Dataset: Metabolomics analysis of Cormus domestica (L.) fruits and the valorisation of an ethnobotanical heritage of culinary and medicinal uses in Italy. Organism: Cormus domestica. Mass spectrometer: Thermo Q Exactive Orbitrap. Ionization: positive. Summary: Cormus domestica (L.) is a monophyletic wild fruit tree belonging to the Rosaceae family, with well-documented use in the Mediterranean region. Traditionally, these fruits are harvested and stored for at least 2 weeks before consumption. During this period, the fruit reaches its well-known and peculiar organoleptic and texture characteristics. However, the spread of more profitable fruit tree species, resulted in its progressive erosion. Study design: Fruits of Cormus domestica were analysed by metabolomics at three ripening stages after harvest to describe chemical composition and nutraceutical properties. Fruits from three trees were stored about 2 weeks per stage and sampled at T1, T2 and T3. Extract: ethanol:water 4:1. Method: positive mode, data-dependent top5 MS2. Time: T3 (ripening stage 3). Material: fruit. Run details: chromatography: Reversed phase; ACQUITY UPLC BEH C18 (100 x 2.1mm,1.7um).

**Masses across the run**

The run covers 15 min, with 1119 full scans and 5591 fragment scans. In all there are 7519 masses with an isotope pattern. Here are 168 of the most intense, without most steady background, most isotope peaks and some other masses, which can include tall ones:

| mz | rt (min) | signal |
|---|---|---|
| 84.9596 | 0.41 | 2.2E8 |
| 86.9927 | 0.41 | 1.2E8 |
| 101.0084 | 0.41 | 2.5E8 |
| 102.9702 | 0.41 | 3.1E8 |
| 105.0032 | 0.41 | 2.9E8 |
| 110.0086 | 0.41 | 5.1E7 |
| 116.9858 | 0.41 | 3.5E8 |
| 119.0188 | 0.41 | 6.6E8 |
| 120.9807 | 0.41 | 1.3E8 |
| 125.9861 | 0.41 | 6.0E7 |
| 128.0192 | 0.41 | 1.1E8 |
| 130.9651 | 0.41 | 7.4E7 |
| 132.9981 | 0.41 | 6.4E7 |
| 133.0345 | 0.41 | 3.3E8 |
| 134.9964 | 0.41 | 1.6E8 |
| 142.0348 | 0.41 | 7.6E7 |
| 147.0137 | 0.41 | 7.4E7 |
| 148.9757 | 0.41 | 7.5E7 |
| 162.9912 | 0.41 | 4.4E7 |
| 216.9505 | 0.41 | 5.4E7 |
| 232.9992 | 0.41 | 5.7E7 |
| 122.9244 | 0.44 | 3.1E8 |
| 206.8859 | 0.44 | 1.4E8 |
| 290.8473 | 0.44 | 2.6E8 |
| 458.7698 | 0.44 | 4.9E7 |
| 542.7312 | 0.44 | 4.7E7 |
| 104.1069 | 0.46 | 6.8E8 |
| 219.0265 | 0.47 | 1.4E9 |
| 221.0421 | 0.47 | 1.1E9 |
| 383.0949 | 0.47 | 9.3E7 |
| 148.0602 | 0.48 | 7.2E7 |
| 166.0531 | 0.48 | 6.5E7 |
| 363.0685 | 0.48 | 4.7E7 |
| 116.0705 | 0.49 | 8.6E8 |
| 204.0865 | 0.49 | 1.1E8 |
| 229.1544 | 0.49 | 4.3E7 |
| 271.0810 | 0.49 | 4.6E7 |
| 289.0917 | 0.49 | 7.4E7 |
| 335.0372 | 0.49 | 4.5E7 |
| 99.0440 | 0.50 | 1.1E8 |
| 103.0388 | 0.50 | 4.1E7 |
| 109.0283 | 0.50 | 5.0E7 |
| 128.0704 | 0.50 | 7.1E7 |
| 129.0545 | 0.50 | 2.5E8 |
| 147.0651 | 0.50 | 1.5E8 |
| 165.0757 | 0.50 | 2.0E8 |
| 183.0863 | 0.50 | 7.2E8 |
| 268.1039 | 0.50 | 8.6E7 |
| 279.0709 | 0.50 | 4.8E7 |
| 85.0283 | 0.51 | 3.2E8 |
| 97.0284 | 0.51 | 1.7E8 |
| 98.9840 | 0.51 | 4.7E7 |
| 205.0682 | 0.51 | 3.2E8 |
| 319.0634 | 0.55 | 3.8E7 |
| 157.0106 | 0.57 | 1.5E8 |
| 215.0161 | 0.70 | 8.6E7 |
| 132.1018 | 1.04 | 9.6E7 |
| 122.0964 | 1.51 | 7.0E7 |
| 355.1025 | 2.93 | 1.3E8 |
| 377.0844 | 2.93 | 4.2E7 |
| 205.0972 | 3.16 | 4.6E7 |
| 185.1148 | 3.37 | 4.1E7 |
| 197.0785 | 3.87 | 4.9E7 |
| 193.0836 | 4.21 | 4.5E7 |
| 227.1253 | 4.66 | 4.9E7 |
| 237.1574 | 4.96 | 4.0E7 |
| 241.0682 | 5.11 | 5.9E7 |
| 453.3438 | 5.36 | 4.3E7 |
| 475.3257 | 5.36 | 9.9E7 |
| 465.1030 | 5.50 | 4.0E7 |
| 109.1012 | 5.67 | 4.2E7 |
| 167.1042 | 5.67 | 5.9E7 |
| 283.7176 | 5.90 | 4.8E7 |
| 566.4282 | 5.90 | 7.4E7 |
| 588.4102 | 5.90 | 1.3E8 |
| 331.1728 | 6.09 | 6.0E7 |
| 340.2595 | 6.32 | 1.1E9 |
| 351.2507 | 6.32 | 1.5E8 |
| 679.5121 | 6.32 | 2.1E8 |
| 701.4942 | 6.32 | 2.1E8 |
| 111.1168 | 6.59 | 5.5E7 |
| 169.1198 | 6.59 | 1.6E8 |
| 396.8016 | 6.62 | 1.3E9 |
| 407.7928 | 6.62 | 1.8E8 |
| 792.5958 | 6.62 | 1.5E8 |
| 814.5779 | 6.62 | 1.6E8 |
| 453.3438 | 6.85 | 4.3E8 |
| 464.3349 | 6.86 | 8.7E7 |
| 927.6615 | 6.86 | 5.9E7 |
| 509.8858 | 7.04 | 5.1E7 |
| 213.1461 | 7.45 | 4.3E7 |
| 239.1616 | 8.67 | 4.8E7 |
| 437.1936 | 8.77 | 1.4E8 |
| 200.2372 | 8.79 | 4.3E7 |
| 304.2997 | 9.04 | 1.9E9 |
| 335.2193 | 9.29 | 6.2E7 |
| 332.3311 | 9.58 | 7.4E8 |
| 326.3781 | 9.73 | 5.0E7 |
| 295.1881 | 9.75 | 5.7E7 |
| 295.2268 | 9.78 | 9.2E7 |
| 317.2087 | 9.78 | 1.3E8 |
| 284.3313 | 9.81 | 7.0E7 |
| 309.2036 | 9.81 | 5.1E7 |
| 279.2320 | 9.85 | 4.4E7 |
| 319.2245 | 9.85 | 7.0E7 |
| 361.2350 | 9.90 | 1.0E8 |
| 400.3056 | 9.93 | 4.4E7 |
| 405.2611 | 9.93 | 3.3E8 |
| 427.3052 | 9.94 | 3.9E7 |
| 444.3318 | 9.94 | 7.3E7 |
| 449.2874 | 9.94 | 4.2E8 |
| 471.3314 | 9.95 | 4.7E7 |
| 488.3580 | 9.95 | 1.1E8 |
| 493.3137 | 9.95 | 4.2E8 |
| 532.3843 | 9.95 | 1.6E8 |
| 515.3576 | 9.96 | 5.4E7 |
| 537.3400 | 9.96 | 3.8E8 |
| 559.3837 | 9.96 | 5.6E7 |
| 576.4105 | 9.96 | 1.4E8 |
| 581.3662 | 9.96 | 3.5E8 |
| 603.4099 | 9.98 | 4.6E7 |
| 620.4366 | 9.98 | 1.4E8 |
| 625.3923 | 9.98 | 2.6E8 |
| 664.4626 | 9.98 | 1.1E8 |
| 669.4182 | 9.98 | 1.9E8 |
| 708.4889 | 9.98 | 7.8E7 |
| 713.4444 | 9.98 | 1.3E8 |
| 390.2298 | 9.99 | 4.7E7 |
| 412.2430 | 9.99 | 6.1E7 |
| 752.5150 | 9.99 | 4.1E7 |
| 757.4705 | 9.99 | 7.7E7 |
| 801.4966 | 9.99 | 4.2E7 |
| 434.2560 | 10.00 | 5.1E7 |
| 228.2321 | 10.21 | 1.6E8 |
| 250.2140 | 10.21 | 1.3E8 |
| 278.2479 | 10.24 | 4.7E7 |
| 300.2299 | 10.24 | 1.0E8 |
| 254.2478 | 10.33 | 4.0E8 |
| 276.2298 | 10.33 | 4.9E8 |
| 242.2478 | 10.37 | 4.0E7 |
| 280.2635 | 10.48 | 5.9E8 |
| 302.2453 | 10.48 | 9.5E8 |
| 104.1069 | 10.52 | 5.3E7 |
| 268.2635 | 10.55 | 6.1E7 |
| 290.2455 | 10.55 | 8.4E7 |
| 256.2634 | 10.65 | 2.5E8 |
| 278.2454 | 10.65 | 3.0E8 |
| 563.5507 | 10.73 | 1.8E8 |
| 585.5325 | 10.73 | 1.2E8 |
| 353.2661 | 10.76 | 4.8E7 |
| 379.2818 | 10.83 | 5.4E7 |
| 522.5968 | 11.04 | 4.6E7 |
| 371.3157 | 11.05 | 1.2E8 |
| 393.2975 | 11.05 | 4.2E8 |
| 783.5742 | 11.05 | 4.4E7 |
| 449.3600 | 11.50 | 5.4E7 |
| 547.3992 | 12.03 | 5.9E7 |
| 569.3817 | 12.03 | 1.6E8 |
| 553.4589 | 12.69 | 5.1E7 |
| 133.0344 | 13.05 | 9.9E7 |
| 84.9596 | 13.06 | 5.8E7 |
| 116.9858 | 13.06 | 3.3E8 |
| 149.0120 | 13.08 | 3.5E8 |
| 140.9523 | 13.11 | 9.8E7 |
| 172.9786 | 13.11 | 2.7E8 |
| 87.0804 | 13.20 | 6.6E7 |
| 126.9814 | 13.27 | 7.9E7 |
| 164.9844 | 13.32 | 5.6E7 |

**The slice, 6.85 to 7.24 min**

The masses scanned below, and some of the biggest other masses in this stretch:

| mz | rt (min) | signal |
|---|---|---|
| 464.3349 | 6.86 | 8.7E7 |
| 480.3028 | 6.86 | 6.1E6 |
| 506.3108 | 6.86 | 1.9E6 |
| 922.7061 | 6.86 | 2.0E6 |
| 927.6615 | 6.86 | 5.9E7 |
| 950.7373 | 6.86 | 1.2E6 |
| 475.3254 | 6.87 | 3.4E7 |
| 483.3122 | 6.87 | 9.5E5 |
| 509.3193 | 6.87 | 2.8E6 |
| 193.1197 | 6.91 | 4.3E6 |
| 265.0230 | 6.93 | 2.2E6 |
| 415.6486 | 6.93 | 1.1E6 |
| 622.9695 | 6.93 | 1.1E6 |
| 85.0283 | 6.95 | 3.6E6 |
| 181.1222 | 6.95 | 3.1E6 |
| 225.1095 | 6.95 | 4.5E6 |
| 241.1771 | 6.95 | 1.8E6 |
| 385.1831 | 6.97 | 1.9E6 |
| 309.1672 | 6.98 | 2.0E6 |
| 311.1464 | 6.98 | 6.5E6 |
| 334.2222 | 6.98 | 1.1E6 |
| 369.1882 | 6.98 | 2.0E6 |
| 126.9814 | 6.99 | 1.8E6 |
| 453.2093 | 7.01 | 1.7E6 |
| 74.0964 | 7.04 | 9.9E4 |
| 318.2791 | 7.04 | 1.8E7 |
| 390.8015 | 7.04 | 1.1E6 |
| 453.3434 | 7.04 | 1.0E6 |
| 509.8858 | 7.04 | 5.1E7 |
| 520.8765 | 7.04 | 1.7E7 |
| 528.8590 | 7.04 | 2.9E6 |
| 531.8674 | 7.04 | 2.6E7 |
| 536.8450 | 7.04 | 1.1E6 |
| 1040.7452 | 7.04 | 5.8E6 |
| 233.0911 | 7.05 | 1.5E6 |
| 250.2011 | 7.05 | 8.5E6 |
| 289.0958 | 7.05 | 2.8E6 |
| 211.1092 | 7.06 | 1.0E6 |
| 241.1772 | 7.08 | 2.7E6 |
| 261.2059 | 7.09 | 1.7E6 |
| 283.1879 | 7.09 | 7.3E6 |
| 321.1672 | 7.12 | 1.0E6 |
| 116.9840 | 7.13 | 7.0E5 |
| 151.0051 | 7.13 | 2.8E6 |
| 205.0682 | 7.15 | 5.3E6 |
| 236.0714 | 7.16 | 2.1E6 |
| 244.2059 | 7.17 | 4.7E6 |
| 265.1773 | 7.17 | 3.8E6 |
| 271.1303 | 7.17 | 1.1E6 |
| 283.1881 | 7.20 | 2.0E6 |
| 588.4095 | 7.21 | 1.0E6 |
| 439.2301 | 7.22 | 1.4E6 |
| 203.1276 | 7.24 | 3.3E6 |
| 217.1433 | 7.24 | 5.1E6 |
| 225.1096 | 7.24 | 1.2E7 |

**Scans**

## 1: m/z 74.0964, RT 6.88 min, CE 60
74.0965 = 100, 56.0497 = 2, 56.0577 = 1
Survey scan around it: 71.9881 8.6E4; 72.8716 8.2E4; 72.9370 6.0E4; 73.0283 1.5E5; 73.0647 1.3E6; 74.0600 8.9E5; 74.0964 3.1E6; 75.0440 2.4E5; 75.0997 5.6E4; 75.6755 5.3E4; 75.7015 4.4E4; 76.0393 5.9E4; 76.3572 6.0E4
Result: Composition C4H12N+; not identified further. A better scan would help confirm this.

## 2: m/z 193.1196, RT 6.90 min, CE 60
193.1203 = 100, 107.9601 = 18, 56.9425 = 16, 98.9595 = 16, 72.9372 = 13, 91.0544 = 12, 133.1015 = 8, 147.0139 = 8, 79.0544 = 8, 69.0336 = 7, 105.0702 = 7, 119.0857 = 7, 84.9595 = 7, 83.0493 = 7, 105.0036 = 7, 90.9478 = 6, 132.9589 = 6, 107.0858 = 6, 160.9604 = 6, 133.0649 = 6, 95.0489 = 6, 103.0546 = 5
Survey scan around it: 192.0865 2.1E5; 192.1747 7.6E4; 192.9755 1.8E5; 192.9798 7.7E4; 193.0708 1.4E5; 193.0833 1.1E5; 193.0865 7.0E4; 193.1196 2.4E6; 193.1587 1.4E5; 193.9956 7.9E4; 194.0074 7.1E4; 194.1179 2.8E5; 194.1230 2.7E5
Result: Ion formula probably C10H18NaO2+.

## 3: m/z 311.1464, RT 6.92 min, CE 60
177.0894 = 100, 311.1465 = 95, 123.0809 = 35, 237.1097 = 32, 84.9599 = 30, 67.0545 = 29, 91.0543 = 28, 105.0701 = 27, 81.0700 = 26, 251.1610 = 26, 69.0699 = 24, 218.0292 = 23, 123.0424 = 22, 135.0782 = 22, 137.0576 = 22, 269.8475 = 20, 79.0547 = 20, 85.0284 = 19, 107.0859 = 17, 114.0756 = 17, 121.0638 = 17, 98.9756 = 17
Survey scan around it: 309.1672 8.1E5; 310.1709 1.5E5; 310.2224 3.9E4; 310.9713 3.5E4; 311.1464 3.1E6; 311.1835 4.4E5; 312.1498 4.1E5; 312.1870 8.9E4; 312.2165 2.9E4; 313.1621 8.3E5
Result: Assigned product ions: 237.1097 C11H18NaO4+, 177.0894 C9H14NaO2+, 123.0809 C8H11O+. Ion formula probably C14H24NaO6+. (p = 0.55)

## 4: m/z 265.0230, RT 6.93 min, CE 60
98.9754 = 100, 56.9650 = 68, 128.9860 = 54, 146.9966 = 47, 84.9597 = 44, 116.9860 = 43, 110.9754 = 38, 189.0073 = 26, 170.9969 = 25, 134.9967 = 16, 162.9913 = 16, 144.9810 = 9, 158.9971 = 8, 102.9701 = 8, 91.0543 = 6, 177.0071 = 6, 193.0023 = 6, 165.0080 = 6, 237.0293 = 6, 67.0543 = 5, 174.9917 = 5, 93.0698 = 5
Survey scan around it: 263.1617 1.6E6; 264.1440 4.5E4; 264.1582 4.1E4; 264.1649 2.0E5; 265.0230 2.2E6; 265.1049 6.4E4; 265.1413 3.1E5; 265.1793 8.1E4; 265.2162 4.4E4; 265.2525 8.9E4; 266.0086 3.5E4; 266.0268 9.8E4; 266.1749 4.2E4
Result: Probably not a sample metabolite as such: calcium adduct ion, CaC7H13O8+. (p = 0.84)

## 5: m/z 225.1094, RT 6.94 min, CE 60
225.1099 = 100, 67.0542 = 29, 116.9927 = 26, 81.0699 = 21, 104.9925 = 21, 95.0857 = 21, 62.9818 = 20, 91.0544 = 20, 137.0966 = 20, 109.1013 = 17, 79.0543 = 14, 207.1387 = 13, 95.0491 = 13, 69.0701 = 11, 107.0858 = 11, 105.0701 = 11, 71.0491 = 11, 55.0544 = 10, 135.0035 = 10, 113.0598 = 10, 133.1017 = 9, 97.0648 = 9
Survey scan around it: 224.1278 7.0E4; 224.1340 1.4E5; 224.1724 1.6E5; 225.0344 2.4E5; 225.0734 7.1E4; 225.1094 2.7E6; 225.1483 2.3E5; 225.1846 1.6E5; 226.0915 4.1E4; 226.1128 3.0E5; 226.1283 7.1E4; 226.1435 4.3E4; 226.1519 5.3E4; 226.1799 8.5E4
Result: Assigned product ions: 95.0857 C7H11+, 91.0544 C7H7+, 81.0699 C6H9+, 67.0542 C5H7+. Ion formula probably C10H18NaO4+. (p = 0.76).
Ranked candidates for C10H18O4 [M+Na]+: Sebacic acid, O=C(O)CCCCCCCCC(=O)O 0.11; something else 0.89

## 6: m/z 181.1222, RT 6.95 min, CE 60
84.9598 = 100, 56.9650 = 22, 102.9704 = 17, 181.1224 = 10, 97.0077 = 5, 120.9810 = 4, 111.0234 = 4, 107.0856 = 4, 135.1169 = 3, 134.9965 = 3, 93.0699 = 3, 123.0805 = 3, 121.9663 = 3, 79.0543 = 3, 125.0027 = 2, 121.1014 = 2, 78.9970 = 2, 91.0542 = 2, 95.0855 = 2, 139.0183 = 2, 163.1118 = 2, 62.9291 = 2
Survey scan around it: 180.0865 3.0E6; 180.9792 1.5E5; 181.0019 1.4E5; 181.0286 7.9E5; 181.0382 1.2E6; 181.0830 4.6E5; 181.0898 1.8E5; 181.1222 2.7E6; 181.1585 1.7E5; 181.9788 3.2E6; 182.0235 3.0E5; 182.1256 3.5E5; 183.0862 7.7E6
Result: Ion formula probably C11H17O2+. This spectrum alone may not be enough to confirm it. Much of the strong signal is not assigned to this ion. The spectrum may be mixed.

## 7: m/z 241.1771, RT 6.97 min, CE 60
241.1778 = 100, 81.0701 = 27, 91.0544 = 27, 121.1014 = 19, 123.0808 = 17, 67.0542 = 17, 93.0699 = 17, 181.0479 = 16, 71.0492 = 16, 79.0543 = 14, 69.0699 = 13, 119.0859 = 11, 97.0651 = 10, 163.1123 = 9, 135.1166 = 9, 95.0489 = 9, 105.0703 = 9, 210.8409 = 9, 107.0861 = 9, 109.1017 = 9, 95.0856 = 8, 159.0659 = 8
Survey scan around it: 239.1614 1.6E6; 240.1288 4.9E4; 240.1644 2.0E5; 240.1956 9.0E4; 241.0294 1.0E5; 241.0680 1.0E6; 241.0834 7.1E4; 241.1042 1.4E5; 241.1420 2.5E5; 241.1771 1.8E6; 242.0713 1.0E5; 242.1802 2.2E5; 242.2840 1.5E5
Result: Ion formula probably C12H26NaO3+. This spectrum alone may not be enough to confirm it. (p = 0.63)

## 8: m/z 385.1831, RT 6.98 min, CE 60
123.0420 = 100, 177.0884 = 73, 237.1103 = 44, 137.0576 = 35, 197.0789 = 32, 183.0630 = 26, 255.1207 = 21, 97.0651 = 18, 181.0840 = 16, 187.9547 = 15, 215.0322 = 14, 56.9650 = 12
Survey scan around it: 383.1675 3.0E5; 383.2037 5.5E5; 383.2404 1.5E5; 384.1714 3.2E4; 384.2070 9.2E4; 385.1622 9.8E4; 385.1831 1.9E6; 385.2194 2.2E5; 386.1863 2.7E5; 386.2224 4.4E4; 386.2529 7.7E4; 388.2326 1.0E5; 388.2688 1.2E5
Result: Tentative formulas, best first: C17H30NaO8+ 0.63. The first would be C17H30O8 as [M+Na]+. Under C17H30NaO8+: assigned product ions: 177.0884 C9H14NaO2+, 123.0420 C5H8NaO2+.

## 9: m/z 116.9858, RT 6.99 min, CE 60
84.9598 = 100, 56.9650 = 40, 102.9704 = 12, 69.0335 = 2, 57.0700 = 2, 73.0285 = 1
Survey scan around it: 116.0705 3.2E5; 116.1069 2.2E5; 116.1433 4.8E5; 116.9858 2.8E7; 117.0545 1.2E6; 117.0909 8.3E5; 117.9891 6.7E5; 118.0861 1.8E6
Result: Reads as inorganic or metal-containing ion. (p = 0.80)

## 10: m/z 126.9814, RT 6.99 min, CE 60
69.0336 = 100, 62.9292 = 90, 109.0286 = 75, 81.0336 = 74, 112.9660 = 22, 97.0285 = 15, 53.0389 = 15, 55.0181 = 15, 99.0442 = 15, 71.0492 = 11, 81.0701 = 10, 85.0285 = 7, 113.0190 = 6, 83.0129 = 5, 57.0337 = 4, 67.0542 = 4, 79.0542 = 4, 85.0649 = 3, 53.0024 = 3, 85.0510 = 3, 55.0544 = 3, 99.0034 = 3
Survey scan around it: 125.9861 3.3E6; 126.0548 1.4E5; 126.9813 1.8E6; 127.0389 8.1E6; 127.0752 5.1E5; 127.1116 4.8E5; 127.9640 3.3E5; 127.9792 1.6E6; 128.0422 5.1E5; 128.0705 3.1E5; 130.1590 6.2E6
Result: Probably not a sample metabolite as such: copper adduct ion, CuC2H8O2+. A better scan would help confirm this. (p = 0.92) The spectrum may be mixed.

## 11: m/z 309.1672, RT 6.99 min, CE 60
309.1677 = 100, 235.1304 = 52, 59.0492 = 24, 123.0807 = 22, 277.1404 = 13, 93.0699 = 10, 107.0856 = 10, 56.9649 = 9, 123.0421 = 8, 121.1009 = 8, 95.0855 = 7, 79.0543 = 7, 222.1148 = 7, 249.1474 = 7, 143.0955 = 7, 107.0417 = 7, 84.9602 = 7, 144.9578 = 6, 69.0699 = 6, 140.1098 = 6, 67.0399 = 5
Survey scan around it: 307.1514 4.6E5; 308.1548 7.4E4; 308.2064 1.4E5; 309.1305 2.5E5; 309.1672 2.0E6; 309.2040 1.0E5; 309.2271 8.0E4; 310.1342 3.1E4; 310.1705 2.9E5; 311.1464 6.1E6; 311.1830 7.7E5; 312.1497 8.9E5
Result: Likely formula C15H26O5 ([M+Na]+, ion C15H26NaO5+). A better scan would help confirm this. (p = 0.71)

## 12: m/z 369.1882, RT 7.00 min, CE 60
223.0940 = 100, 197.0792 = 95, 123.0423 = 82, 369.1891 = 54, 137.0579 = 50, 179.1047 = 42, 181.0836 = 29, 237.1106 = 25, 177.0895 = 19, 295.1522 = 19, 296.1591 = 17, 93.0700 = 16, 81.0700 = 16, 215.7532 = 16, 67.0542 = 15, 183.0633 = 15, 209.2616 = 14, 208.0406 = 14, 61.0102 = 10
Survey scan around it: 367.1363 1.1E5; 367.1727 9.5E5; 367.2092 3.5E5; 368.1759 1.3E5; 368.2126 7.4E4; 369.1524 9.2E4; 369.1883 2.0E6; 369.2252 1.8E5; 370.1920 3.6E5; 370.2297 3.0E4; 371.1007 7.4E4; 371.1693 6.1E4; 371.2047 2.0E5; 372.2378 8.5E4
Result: Likely formula C17H30O7 ([M+Na]+, ion C17H30NaO7+). (p = 0.81)

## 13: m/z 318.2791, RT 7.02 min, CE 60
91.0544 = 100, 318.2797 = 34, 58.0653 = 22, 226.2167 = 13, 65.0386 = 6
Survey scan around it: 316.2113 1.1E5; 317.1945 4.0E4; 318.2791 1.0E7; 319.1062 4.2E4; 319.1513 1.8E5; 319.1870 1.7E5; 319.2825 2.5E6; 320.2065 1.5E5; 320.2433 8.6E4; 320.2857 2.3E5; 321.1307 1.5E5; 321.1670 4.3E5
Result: Assigned ions: 226.2167 C14H28NO+, 91.0544 C7H7+, 65.0386 C5H5+, 58.0653 C3H8N+. Likely formula C21H36NO ([M]+, ion C21H36NO+). (p = 0.93). Likely class: Benzene and substituted derivatives.
Ranked candidates for C21H36NO [M]+: CC(=O)CCCCCCCCCC[N+](C)(C)Cc1ccccc1 (in silico) 0.22; something else 0.78

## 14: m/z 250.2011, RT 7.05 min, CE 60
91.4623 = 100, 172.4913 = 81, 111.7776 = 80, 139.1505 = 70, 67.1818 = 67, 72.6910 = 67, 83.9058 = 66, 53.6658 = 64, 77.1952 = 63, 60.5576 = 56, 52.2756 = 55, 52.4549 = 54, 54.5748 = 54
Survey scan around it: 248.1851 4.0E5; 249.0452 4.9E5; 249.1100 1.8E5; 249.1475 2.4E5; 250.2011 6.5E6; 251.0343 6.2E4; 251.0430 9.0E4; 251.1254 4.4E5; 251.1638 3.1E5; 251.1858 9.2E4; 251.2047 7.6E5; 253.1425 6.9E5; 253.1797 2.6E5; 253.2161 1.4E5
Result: Ion formula probably C12H28NO4+. A better scan would help confirm this. Much of the strong signal is not assigned to this ion.

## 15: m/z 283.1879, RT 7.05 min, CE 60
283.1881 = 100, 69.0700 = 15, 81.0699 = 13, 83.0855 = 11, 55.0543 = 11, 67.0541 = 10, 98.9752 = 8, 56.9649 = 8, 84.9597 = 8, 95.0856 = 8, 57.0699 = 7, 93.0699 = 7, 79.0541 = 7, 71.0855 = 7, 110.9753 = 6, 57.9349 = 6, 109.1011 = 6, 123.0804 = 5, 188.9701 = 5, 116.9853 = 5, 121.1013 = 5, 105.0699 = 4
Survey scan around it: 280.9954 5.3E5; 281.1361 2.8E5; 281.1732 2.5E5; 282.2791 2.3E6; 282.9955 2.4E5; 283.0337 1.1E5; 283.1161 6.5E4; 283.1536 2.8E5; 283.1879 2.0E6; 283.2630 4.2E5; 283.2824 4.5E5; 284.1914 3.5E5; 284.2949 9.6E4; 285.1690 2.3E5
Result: Fragment formulas: 83.0855 C6H11+, 81.0699 C6H9+, 69.0700 C5H9+, 55.0543 C4H7+. Likely formula C14H28O4 ([M+Na]+, ion C14H28NaO4+). (p = 0.78)

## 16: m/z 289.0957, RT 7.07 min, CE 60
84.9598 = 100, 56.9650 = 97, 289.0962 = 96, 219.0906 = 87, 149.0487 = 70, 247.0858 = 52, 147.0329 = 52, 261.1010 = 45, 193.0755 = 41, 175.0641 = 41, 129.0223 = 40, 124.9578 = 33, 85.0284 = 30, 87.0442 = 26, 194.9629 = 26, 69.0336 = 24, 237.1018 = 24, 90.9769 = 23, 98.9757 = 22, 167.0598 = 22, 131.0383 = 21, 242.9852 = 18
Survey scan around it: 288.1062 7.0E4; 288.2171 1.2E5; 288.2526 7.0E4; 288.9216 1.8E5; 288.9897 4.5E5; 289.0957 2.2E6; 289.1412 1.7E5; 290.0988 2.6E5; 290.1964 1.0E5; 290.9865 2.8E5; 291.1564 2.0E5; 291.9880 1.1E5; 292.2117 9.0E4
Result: Mass differences fit CO to 261.1010, C2H2O to 247.0858. Fragments with one fitting formula: 87.0442 C4H7O2+, 85.0284 C4H5O2+, 69.0336 C4H5O+.

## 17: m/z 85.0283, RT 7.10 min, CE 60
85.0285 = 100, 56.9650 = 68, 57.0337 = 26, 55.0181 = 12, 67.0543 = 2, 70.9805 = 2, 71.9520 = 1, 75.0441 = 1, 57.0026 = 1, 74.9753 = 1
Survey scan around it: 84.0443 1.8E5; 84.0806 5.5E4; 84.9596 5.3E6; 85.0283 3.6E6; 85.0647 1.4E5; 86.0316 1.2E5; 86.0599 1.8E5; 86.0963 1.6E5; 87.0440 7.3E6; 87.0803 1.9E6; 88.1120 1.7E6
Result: Composition C4H5O2+; not identified further. A better scan would help confirm this. The spectrum may be mixed.

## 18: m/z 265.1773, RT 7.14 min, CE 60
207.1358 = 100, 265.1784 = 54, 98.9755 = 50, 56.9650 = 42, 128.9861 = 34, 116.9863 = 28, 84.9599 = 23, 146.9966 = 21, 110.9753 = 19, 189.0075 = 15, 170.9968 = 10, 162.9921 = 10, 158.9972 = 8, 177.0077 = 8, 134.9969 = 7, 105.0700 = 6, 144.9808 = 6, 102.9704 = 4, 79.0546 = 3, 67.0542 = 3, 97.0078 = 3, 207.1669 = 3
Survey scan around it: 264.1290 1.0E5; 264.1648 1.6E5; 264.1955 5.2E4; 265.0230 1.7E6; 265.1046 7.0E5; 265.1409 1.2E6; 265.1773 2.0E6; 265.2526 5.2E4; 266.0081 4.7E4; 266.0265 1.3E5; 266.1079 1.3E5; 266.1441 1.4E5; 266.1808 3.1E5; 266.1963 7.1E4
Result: Ion formula probably C14H26NaO3+. Another ion of the same compound would help confirm this. Much of the strong signal is not assigned to this ion. The spectrum may be mixed.

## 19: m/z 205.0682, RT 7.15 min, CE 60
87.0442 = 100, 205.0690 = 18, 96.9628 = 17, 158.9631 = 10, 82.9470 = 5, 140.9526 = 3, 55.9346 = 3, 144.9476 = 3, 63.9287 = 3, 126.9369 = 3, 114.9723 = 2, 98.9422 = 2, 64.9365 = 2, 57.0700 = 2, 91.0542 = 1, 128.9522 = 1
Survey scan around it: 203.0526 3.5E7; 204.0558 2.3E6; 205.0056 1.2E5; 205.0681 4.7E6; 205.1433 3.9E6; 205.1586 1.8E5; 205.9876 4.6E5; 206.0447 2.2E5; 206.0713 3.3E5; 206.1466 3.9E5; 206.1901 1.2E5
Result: Likely Mannitol, OCC(O)C(O)C(O)C(O)CO or a close isomer (C6H14O6, [M+Na]+). Another ion of the same compound would help confirm this. (p = 0.84) The spectrum may be mixed.

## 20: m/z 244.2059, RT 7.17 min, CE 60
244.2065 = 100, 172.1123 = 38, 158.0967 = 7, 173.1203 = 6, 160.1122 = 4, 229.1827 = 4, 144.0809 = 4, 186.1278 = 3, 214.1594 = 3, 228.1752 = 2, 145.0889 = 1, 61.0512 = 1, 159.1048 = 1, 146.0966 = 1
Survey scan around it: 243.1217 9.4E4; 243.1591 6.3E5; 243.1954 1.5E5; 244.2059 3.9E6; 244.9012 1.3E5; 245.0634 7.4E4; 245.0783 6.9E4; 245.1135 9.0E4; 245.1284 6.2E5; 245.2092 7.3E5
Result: Composition C17H26N+; not identified further. (p = 0.99)

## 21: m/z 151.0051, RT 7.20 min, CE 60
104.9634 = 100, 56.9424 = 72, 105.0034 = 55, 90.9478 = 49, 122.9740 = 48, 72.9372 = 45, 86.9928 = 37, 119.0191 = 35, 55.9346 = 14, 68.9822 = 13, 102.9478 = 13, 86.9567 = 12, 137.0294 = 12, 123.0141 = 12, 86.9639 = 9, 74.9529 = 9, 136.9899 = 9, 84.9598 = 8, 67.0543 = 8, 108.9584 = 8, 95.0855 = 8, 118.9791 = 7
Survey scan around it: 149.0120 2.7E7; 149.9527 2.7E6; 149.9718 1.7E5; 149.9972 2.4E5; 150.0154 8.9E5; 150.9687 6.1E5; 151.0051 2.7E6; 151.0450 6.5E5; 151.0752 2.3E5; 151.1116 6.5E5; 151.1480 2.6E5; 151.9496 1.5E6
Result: Reads as inorganic or metal-containing ion. (p = 0.80) The spectrum may be mixed.

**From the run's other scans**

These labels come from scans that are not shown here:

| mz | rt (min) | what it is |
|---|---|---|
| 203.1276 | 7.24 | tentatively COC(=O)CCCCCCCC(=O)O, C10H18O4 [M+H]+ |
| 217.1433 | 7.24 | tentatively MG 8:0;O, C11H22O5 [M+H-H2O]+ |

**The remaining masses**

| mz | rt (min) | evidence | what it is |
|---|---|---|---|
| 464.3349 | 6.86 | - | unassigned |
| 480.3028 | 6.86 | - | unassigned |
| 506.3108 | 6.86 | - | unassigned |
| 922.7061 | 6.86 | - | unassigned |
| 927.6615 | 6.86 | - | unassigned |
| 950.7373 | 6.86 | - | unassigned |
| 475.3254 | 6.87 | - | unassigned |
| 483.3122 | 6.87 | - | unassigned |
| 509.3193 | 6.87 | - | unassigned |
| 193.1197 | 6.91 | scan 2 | tentatively C10H18NaO2+ |
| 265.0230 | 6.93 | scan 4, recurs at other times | probably a calcium adduct ion (perhaps background, or a peak's tail) |
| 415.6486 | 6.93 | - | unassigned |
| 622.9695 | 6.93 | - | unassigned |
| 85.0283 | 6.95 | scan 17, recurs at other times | probably C4H5O2+ (the spectrum may be mixed) (perhaps background, or a peak's tail) |
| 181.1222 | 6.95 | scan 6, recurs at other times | tentatively C11H17O2+ (the spectrum may be mixed) (perhaps background, or a peak's tail) |
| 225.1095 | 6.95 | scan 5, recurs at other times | tentatively C10H18NaO4+ (perhaps background, or a peak's tail) |
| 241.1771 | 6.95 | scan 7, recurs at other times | tentatively C12H26NaO3+ (perhaps background, or a peak's tail) |
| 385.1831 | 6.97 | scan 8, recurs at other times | unassigned (perhaps background, or a peak's tail) |
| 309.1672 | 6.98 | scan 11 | probably C15H26O5 [M+Na]+ |
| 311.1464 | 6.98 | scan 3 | tentatively C14H24NaO6+ |
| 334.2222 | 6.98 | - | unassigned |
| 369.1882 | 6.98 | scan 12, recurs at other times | probably C17H30O7 [M+Na]+ (perhaps background, or a peak's tail) |
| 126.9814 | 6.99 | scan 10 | probably a copper adduct ion |
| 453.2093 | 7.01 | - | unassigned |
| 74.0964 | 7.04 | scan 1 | probably C4H12N+ |
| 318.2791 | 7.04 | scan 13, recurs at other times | probably C21H36NO [M]+ (perhaps background, or a peak's tail) |
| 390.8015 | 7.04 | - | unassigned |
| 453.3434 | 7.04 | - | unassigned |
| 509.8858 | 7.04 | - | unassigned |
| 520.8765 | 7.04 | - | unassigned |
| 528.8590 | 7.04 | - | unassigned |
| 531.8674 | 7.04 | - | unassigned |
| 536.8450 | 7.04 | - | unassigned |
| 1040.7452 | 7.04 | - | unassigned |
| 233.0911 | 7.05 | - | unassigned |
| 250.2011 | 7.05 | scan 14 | tentatively C12H28NO4+ (the spectrum may be mixed) |
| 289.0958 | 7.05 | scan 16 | unassigned |
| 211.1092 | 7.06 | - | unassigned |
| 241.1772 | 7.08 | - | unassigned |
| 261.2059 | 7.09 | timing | probably [M+H]+ of the molecule that gives 283.1879 (C14H28O4) |
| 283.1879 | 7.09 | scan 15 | probably C14H28O4 [M+Na]+ |
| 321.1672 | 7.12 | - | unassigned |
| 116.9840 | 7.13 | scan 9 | probably an inorganic or metal-containing ion |
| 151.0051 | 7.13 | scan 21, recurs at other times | probably an inorganic or metal-containing ion (perhaps background, or a peak's tail) |
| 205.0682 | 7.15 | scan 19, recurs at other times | likely Mannitol or an isomer, C6H14O6 [M+Na]+ (the spectrum may be mixed) (perhaps background, or a peak's tail) |
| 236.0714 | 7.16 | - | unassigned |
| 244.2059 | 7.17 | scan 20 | C17H26N+ |
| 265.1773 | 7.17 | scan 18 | tentatively C14H26NaO3+ (the spectrum may be mixed) |
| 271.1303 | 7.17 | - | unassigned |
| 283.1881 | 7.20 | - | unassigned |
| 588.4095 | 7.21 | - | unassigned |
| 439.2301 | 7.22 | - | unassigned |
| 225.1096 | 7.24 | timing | probably [M+Na]+ of the molecule that gives 203.1276 (tentatively COC(=O)CCCCCCCC(=O)O) |

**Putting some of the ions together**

- At 7.09 min, 2 masses probably come from one molecule, C14H28O4: 283.1879 [M+Na]+ and 261.2059 [M+H]+.
- At 7.24 min, 2 masses probably come from one molecule, tentatively COC(=O)CCCCCCCC(=O)O (C10H18O4): 203.1276 [M+H]+ and 225.1096 [M+Na]+.